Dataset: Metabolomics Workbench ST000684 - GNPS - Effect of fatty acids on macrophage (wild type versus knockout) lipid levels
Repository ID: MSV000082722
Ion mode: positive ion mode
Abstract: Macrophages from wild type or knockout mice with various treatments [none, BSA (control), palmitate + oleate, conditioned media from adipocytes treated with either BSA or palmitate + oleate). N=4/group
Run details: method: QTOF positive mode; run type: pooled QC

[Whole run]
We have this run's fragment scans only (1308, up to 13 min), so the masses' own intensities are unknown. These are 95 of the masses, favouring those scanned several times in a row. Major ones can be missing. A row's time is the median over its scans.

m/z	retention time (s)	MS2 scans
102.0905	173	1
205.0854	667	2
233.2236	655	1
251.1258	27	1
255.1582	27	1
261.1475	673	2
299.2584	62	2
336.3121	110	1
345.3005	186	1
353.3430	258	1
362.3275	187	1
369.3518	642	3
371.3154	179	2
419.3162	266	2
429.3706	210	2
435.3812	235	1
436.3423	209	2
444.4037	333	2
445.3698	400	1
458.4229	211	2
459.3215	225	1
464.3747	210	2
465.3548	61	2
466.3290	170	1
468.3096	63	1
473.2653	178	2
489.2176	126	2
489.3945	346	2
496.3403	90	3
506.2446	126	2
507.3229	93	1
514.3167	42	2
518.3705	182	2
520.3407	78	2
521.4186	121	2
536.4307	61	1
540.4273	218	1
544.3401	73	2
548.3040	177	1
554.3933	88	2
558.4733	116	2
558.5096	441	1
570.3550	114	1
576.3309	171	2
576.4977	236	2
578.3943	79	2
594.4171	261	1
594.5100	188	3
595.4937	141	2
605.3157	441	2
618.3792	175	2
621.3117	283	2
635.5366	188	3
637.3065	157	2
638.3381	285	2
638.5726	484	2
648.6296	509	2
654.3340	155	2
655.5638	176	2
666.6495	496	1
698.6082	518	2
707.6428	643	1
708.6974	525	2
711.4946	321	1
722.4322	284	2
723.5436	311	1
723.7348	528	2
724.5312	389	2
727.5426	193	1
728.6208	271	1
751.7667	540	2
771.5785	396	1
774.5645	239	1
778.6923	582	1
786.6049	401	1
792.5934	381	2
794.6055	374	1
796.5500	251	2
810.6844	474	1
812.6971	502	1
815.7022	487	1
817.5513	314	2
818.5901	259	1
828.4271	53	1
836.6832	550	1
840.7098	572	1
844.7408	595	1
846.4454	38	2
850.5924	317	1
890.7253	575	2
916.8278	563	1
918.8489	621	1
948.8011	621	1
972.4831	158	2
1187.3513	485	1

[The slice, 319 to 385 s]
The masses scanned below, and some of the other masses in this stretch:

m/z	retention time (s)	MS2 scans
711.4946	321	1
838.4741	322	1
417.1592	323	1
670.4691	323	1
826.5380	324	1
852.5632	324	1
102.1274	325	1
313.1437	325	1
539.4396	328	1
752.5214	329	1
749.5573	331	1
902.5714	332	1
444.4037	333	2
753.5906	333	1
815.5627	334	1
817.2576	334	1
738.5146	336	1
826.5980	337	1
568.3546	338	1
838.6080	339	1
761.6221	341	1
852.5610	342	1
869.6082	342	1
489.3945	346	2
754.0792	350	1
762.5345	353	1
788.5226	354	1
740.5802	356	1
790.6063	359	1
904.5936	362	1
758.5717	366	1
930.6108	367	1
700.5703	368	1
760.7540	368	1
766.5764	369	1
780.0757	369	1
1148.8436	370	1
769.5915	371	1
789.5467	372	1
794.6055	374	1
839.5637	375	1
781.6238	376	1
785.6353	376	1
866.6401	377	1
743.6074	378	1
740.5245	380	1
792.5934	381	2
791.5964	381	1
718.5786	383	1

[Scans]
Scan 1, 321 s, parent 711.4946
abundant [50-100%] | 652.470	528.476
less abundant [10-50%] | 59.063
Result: Ion formula probably C42H67N2O7+. Another ion of the same compound would help confirm this. Estimated probability 0.81.
Assigned peaks: 652.470: C41H64O6+•; 528.476: C35H62NO2+

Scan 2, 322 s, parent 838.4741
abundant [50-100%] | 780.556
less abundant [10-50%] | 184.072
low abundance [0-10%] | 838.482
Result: Ion formula probably C48H69KN3O7+. Another ion of the same compound would help confirm this. Some main peaks are unassigned, so the spectrum may be mixed.

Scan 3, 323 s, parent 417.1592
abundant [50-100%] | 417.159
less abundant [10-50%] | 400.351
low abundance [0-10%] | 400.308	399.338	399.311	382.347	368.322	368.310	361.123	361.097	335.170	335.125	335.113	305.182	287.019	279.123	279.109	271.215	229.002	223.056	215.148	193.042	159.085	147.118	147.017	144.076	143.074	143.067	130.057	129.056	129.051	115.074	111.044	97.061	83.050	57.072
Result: Precursor loses C4H8 to 361.097. Low-mass fragments fit 144.076 C5H10N3O2+, 111.044 C6H7O2+. Formula: undetermined. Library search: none.

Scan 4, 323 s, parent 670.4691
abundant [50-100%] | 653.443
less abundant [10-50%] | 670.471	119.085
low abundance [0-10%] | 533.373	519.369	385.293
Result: C40H64NO7+; most likely C40H60O7 as [M+NH4]+. No structure assigned. Estimated probability 0.79.
Assigned peaks: 670.471: C40H64NO7+ (precursor); 653.443: C40H61O7+ (loss of NH3); 519.369: C31H51O6+; 119.085: C9H11+

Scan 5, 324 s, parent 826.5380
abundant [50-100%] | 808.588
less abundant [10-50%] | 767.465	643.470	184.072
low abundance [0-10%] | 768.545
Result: The ion is C46H78NNaO8P+.

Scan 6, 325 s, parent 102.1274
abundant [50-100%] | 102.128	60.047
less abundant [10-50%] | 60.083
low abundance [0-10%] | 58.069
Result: Ion formula probably C6H16N+.

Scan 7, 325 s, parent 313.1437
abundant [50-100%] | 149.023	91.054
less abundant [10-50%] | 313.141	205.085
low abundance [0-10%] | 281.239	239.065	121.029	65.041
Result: Likely Benzyl butyl phthalate, CCCCOC(=O)c1ccccc1C(=O)OCc1ccccc1 or a close isomer (C19H20O4, [M+H]+). Estimated probability 0.81. Likely class: Benzene and substituted derivatives.
Assigned peaks: 313.141: C19H21O4+ (precursor); 205.085: C12H13O3+; 149.023: C8H5O3+; 91.054: C7H7+
Structure candidates for C19H20O4 [M+H]+, most likely first: Benzyl butyl phthalate, CCCCOC(=O)c1ccccc1C(=O)OCc1ccccc1 (45%); other (55%)

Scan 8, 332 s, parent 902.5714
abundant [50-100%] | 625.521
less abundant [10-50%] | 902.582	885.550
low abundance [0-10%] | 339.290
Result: Ion formula probably C47H85NO13P+. Estimated probability 0.82. Likely class: Glycerophospholipids.
Assigned peaks: 902.582: C47H85NO13P+ (precursor); 885.550: C47H82O13P+ (loss of NH3); 339.290: C21H39O3+

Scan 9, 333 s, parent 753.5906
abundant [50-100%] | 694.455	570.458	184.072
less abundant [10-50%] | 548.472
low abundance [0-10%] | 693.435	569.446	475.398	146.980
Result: Ion formula probably C43H82N2O6P+.

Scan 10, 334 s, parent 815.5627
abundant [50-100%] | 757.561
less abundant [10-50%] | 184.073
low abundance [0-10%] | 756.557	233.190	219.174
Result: Ion formula probably C44H81NO10P+. What was isolated is the M+1 isotope of that ion. Estimated probability 0.51.

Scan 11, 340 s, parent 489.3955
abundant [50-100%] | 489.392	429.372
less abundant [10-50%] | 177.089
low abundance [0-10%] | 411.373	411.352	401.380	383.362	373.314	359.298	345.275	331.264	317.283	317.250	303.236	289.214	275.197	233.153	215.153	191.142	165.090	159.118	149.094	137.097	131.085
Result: Precursor loses C2H4O2 to 429.372. Low-mass fragments fit 131.085 C10H11+. Formula: undetermined. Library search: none.

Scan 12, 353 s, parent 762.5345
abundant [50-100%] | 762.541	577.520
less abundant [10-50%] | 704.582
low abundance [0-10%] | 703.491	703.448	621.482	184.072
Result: Formula: undetermined. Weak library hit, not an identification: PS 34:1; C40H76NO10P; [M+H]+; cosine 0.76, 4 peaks.

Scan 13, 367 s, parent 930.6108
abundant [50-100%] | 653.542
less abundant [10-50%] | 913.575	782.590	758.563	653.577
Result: C49H89NO13P+; most likely C49H85O13P as [M+NH4]+. No structure assigned. Estimated probability 0.81.
Assigned peaks: 913.575: C49H86O13P+ (loss of NH3)

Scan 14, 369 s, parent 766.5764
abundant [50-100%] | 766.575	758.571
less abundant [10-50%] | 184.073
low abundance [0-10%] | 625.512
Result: The ion is C44H81NO7P+.

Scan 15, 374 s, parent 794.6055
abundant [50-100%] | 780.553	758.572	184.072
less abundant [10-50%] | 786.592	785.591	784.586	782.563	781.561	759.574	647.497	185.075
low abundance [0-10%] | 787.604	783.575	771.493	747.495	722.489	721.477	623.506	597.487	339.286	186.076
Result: Level 3: PC O-38:5 | C46H84NO7P | [M+H]+. Sum composition; the individual chains are not resolved.
Assigned peaks: 184.072: C5H15NO4P+

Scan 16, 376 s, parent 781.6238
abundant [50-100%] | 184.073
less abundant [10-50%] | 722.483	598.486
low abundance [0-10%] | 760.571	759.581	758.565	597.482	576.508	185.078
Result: [M+H]+ of SM 40:4;O2, C45H85N2O6P. Estimated probability 0.95.
Assigned peaks: 184.073: C5H15NO4P+

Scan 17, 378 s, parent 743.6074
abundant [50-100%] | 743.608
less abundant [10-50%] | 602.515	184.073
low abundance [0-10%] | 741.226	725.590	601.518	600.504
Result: Level 3: SM 37:2;O2 | C42H83N2O6P | [M+H]+.
Assigned peaks: 743.608: C42H84N2O6P+ (precursor); 725.590: C42H82N2O5P+ (loss of H2O); 184.073: C5H15NO4P+

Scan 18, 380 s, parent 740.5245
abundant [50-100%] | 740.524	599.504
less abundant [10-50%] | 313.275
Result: The ion is C41H75NO8P+. Estimated probability 1.00. Likely class: Glycerophospholipids.
Assigned peaks: 740.524: C41H75NO8P+ (precursor); 599.504: C39H67O4+; 313.275: C19H37O3+

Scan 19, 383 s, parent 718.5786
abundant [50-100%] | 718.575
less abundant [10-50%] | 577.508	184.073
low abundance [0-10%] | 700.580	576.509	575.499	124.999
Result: [M+H]+ of PC O-32:1, C40H80NO7P (rule-based lipid annotation).
Assigned peaks: 718.575: C40H81NO7P+ (precursor); 576.509: C33H71NO4P+; 184.073: C5H15NO4P+

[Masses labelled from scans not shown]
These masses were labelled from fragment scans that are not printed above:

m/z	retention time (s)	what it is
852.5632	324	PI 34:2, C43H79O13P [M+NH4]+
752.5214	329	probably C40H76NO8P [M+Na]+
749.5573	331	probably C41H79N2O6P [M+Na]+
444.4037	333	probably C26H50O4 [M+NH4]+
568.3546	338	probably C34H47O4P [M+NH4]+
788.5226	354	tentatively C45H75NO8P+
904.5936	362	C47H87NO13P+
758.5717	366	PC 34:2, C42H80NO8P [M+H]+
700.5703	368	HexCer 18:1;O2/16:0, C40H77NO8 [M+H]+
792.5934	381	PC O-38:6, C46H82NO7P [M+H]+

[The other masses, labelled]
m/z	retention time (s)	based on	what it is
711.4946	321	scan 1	tentatively C42H67N2O7+
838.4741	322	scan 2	tentatively C48H69KN3O7+ (the spectrum may be mixed)
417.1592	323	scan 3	no label
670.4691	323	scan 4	probably C40H60O7 [M+NH4]+
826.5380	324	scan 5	probably C46H78NNaO8P+
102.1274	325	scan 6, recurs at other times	tentatively C6H16N+ (perhaps background, or a peak's tail)
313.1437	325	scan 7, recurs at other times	likely Benzyl butyl phthalate or an isomer, C19H20O4 [M+H]+, usually a lab contaminant (perhaps background, or a peak's tail)
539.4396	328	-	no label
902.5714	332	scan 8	tentatively C47H85NO13P+
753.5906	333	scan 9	tentatively C43H82N2O6P+
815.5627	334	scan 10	perhaps an isotope peak of C44H81NO10P+
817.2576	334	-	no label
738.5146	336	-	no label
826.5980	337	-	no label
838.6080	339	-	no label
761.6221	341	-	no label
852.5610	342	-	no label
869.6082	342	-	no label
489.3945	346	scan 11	no label
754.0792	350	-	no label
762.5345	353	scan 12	no label
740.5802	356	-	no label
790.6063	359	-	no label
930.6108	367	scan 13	probably C49H85O13P [M+NH4]+
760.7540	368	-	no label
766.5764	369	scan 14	probably C44H81NO7P+
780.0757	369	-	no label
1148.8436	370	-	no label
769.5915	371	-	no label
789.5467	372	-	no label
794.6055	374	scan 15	PC O-38:5, C46H84NO7P [M+H]+
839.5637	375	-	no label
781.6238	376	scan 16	SM 40:4;O2, C45H85N2O6P [M+H]+
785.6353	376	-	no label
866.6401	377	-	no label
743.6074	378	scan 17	SM 37:2;O2, C42H83N2O6P [M+H]+
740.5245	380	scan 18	C41H75NO8P+
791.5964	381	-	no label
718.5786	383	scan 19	PC O-32:1, C40H80NO7P [M+H]+